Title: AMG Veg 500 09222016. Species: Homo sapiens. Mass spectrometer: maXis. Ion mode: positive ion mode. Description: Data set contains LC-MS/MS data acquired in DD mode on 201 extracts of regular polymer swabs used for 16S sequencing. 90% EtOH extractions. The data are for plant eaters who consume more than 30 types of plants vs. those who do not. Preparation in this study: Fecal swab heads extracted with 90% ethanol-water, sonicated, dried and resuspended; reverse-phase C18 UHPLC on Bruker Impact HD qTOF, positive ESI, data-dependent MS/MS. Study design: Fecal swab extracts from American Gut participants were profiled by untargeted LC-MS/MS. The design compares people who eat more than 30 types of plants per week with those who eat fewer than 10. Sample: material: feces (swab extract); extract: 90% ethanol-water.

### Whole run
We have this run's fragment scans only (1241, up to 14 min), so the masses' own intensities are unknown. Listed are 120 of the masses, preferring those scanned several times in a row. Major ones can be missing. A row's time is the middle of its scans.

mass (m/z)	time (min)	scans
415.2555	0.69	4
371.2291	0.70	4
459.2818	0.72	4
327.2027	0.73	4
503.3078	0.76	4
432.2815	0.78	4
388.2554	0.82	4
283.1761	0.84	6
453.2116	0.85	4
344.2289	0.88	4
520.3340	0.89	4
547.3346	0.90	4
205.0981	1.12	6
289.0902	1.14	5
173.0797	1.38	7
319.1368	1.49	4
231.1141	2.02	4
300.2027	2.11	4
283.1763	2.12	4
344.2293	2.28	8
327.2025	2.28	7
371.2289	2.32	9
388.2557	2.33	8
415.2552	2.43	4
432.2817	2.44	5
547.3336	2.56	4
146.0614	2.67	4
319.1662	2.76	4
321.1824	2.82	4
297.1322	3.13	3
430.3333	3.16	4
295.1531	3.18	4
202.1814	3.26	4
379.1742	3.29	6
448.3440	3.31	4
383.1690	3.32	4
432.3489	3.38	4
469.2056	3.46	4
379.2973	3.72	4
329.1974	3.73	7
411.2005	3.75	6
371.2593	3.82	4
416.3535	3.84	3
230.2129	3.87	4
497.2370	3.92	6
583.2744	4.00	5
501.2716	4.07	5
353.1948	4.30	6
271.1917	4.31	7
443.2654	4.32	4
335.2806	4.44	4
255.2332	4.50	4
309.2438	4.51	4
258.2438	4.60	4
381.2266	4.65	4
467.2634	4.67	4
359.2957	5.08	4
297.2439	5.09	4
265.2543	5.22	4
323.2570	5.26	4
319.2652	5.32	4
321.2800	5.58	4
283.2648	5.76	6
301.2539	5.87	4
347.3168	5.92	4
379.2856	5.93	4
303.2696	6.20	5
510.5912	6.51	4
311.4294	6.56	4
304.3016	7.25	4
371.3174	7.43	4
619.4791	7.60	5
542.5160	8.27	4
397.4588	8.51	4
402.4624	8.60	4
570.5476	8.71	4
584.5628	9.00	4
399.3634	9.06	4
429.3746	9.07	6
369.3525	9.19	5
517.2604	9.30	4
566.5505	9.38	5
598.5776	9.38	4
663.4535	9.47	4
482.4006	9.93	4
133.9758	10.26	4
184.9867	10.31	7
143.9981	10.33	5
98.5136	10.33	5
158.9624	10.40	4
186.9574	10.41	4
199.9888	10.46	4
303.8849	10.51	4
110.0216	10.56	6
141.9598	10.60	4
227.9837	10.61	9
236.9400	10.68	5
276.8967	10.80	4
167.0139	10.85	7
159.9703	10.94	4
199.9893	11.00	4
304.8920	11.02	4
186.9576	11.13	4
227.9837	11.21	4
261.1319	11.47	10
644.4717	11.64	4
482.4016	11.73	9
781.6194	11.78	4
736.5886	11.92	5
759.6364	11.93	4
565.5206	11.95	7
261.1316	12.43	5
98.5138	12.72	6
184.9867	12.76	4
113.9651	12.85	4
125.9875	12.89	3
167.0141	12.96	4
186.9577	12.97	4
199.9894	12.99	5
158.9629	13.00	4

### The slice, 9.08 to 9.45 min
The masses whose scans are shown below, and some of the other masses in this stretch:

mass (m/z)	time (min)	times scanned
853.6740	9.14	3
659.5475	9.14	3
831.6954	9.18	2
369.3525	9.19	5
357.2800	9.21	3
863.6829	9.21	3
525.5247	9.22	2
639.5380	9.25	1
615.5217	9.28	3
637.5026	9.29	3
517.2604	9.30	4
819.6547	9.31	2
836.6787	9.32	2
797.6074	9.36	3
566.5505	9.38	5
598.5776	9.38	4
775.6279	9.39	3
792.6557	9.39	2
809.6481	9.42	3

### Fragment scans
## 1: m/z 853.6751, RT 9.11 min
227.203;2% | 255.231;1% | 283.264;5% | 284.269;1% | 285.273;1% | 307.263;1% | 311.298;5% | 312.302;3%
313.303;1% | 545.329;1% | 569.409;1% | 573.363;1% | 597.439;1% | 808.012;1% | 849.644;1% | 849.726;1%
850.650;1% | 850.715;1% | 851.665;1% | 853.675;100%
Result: Ion formula probably C48H94NaO10+. Another ion of the same compound would help confirm this.
Peaks:
853.675 C48H94NaO10+ precursor
597.439 C32H62NaO8+
573.363 C28H54NaO10+
569.409 C30H58NaO8+
311.298 C20H39O2+
307.263 C18H36NaO2+
283.264 C18H35O2+
227.203 C14H27O2+

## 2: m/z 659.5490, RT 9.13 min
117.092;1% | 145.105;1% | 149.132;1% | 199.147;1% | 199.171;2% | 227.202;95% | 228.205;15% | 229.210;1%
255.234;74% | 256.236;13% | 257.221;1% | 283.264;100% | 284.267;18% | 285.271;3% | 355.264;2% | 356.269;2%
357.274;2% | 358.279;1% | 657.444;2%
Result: [M+H]+ of C38H74O8; probably CCCCCCCCCCCCCCCC(=O)OCCOCCOCCOCCOCCOC(=O)CCCCCCCCCCC or a near isomer.
Peaks:
283.264 C18H35O2+
255.234 C16H31O2+
227.202 C14H27O2+

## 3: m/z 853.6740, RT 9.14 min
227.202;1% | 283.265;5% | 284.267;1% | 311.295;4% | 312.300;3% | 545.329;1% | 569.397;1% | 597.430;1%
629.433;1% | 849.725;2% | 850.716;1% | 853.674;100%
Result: Ion formula probably C48H94NaO10+. Another ion of the same compound would help confirm this.

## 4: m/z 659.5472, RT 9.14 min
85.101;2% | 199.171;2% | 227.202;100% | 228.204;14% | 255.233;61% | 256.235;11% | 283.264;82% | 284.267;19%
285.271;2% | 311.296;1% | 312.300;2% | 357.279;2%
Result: [M+H]+ of C38H74O8; probably CCCCCCCCCCCCCCCC(=O)OCCOCCOCCOCCOCCOC(=O)CCCCCCCCCCC or a near isomer.
Peaks:
283.264 C18H35O2+
255.233 C16H31O2+
227.202 C14H27O2+

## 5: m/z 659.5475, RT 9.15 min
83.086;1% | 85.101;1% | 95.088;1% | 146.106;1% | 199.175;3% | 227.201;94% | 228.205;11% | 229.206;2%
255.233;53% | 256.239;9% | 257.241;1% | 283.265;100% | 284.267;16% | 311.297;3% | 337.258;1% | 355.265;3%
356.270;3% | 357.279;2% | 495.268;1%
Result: [M+H]+ of C38H74O8; probably CCCCCCCCCCCCCCCC(=O)OCCOCCOCCOCCOCCOC(=O)CCCCCCCCCCC or a near isomer.
Peaks:
283.265 C18H35O2+
255.233 C16H31O2+
227.201 C14H27O2+

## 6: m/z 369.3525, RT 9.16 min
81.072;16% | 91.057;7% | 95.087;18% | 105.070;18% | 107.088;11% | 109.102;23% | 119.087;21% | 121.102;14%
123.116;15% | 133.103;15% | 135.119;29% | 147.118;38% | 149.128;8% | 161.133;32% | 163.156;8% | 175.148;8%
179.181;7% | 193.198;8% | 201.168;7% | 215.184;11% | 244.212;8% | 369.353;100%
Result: Ion formula C27H45+; adduct and structure open. This scan alone may not settle the call.
Possible structures for C27H46O [M+H-H2O]+ (probability):
Cholesterol, CC(C)CCCC(C)C1CCC2C3CC=C4CC(O)CCC4(C)C3CCC12C: 0.09
CC(C)CCCC(C)C1CCC2C3CC(O)C4=CCCCC4(C)C3CCC12C: 0.04
Allocholesterol, CC(C)CCCC(C)C1CCC2C3CCC4=CC(O)CCC4(C)C3CCC12C: 0.04
other: 0.83
Peaks:
369.353 C27H45+ precursor
179.181 C13H23+
161.133 C12H17+
147.118 C11H15+
133.103 C10H13+
121.102 C9H13+
119.087 C9H11+
109.102 C8H13+
105.070 C8H9+

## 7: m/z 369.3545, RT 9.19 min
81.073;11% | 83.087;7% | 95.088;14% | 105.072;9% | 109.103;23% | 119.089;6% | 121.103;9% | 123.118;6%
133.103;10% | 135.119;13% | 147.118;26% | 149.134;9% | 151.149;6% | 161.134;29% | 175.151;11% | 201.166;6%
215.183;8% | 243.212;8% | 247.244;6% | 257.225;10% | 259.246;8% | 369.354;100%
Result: [M+H-H2O]+ of C27H46O; probably Cholesterol, CC(C)CCCC(C)C1CCC2C3CC=C4CC(O)CCC4(C)C3CCC12C or a near isomer. This scan alone may not settle the call.
Possible structures (probability):
Cholesterol, CC(C)CCCC(C)C1CCC2C3CC=C4CC(O)CCC4(C)C3CCC12C as [M+H-H2O]+: 0.37
CC(C)CCCC(C)C1CCC2C3C=CC4=CCCCC4(C)C3CCC12C as [M+H]+: 0.13
CC(C)CCCC(C)C1CC2C3CC=C4CC(O)CCC4(C)C3CCC2(C)C1 as [M+H-H2O]+: 0.05
CCCCCCC(C)C1CCC2C3CC=C4CC(O)CCC4(C)C3CCC12C as [M+H-H2O]+: 0.04
other: 0.41
Peaks:
369.354 C27H45+ precursor
247.244 C18H31+
243.212 C18H27+
201.166 C15H21+
161.134 C12H17+
151.149 C11H19+
149.134 C11H17+
147.118 C11H15+
135.119 C10H15+
133.103 C10H13+
123.118 C9H15+
121.103 C9H13+
109.103 C8H13+
83.087 C6H11+

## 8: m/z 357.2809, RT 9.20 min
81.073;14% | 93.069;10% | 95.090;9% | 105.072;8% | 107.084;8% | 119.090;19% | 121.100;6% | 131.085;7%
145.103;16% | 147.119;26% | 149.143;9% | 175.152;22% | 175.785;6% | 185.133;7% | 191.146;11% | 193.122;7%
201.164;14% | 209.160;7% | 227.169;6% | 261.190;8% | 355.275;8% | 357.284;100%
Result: Fragments with one fitting formula: 147.119 C11H15+.

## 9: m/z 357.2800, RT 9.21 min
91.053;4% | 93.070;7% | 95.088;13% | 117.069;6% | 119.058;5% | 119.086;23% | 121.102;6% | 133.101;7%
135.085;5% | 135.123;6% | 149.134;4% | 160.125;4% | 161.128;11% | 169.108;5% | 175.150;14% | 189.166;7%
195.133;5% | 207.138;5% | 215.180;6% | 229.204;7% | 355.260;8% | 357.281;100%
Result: Ion formula C24H37O2+; adduct and structure open.

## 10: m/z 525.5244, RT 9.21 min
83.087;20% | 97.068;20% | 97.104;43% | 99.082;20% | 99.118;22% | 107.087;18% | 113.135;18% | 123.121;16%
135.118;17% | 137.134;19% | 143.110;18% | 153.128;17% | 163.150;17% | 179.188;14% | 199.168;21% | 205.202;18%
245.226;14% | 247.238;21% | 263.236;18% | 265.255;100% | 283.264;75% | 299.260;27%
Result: Fragments with one fitting formula: 163.150 C12H19+, 137.134 C10H17+, 135.118 C10H15+, 107.087 C8H11+, 99.118 C7H15+, 83.087 C6H11+.

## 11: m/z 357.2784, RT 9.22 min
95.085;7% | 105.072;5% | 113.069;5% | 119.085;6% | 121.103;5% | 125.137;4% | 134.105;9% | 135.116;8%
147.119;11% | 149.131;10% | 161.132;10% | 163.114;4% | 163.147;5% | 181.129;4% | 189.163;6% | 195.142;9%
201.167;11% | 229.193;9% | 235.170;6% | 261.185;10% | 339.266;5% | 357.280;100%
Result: Ion formula probably C24H37O2+. This scan alone may not settle the call.

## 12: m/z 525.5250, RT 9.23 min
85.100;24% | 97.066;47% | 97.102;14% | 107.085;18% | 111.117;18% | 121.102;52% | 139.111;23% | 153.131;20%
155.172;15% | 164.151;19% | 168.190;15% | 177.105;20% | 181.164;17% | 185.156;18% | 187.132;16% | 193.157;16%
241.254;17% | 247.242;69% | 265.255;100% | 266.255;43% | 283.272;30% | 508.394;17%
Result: Ion formula probably C34H69O3+.

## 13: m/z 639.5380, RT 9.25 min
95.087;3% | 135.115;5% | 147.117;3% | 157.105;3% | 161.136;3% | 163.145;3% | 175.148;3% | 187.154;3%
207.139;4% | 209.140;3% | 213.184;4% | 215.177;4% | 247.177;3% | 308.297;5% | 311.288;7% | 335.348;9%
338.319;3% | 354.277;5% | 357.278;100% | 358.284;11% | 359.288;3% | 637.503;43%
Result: Ion formula probably C42H71O4+.

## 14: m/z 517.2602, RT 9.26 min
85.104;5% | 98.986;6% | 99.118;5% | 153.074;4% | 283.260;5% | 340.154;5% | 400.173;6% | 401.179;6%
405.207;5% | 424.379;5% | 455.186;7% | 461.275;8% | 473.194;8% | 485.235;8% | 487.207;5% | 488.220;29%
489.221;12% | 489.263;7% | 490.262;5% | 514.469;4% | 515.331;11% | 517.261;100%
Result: Mass differences fit CH4O to 485.235. Fragments with one fitting formula: 99.118 C7H15+.

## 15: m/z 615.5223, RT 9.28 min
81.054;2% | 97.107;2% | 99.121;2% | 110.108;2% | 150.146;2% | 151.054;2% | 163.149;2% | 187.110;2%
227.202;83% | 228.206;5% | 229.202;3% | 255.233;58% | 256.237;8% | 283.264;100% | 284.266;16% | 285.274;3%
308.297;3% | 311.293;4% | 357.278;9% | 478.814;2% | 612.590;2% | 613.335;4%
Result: Ion formula probably C36H71O7+.
Possible structures for C36H70O7 [M+H]+ (probability):
CCCCCCCCCCCCCCCC(=O)OCCOCCOCCOCCOC(=O)CCCCCCCCCCC: 0.43
other: 0.57
Peaks:
283.264 C18H35O2+
255.233 C16H31O2+
227.202 C14H27O2+

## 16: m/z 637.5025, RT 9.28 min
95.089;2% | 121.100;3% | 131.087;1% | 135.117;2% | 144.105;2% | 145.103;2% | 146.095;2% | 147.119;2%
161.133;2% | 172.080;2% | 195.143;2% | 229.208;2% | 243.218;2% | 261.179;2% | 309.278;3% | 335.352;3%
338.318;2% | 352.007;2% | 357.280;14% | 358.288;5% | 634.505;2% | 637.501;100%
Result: Fragments with one fitting formula: 161.133 C12H17+, 145.103 C11H13+, 131.087 C10H11+.

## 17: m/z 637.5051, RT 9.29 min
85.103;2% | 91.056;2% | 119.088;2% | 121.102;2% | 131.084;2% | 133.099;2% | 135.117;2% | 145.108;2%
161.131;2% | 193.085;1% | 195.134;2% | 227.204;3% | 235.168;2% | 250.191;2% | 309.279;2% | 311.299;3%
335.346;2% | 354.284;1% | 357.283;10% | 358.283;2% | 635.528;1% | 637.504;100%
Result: Fragments with one fitting formula: 135.117 C10H15+, 121.102 C9H13+.

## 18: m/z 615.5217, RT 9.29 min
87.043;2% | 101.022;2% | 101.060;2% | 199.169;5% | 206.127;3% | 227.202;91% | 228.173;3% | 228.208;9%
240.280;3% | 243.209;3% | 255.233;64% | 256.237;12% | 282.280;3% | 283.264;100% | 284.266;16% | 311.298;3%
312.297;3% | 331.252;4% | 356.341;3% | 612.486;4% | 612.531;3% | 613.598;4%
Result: Ion formula probably C36H71O7+.
Possible structures for C36H70O7 [M+H]+ (probability):
CCCCCCCCCCCCCCCC(=O)OCCOCCOCCOCCOC(=O)CCCCCCCCCCC: 0.43
other: 0.57
Peaks:
283.264 C18H35O2+
255.233 C16H31O2+
227.202 C14H27O2+

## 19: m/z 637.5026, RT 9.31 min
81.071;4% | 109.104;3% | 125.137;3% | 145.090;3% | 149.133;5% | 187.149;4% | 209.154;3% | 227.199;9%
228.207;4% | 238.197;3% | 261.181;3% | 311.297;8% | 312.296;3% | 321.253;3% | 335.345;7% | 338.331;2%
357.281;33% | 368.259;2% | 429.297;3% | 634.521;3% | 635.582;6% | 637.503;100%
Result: Fragments with one fitting formula: 149.133 C11H17+, 81.071 C6H9+.

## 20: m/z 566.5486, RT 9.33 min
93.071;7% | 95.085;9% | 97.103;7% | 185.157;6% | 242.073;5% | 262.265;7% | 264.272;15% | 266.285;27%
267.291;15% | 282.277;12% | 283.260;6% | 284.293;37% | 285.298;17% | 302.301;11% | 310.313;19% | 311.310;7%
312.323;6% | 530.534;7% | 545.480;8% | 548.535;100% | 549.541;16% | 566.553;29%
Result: Ion formula C36H72NO3+; adduct and structure open. This scan alone may not settle the call.

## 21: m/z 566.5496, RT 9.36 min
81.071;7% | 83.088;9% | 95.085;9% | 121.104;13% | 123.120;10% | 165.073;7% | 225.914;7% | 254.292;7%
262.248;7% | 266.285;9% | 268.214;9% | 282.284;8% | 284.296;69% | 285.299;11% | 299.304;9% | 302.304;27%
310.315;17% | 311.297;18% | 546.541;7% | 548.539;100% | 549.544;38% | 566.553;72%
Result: Ion formula probably C36H72NO3+.

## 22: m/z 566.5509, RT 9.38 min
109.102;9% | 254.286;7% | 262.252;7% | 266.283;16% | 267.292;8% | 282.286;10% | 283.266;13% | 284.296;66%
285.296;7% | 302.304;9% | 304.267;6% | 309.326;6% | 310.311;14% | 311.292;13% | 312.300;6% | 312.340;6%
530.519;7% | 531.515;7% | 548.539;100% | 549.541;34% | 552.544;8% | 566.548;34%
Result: Ion formula C36H72NO3+; adduct and structure open. This scan alone may not settle the call.

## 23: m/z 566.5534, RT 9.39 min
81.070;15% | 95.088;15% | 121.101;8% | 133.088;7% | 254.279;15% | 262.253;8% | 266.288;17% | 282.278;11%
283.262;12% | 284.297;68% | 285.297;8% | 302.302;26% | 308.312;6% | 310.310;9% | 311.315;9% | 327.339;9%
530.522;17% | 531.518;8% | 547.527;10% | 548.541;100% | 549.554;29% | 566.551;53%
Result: Likely the lipid Cer 36:1;O2 (C36H71NO3, [M+H]+).
Peaks:
566.551 C36H72NO3+ precursor
548.541 C36H70NO2+ (loss of H2O)
531.518 C36H67O2+ (loss of H2O + NH3)
284.297 C18H38NO+
81.070 C6H9+

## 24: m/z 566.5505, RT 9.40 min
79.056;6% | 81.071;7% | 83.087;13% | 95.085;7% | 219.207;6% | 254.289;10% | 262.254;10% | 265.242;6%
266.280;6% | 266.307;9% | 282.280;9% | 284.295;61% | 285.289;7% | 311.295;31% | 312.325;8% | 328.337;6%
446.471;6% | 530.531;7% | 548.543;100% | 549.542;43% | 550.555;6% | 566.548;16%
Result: Likely formula C36H71NO3 ([M+H]+, ion C36H72NO3+). Likely class: Sphingolipids.
Peaks:
566.548 C36H72NO3+ precursor
548.543 C36H70NO2+ (loss of H2O)
530.531 C36H68NO+ (loss of 2 H2O)
311.295 C20H39O2+
282.280 C18H36NO+
262.254 C18H32N+
83.087 C6H11+
81.071 C6H9+
79.056 C6H7+

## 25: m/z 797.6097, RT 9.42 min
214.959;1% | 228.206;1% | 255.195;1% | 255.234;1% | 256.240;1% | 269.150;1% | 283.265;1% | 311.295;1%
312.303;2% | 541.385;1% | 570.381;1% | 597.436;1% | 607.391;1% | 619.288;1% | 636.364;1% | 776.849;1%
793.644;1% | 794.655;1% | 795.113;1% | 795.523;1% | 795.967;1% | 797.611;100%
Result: Ion formula probably C44H86NaO10+. Another ion of the same compound would help confirm this.

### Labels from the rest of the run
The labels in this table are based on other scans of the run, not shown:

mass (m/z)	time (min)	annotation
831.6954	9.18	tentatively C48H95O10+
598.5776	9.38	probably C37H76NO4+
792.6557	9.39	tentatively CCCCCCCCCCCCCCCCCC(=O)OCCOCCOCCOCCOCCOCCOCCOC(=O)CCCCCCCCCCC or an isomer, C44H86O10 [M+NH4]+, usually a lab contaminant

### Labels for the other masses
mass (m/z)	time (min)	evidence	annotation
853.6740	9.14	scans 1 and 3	tentatively C48H94NaO10+
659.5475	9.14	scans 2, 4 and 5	likely CCCCCCCCCCCCCCCC(=O)OCCOCCOCCOCCOCCOC(=O)CCCCCCCCCCC or an isomer, C38H74O8 [M+H]+, usually a lab contaminant
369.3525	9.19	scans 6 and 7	likely Cholesterol or an isomer, C27H46O [M+H-H2O]+
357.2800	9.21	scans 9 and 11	probably C24H37O2+
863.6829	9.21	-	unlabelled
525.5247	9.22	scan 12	tentatively C34H69O3+
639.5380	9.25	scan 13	tentatively C42H71O4+
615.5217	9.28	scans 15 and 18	tentatively C36H71O7+
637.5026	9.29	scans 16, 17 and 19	unlabelled
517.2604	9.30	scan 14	unlabelled
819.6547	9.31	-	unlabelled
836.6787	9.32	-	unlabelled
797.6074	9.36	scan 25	tentatively C44H86NaO10+
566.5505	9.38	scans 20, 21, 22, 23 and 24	likely Cer 36:1;O2, C36H71NO3 [M+H]+
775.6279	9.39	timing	probably [M+H]+ of the molecule that gives 792.6557 (C44H86O10), usually a lab contaminant
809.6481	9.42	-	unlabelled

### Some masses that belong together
- At 9.39 min, 2 masses probably come from one molecule, tentatively CCCCCCCCCCCCCCCCCC(=O)OCCOCCOCCOCCOCCOCCOCCOC(=O)CCCCCCCCCCC or an isomer (C44H86O10), usually a lab contaminant: 792.6557 [M+NH4]+ and 775.6279 [M+H]+.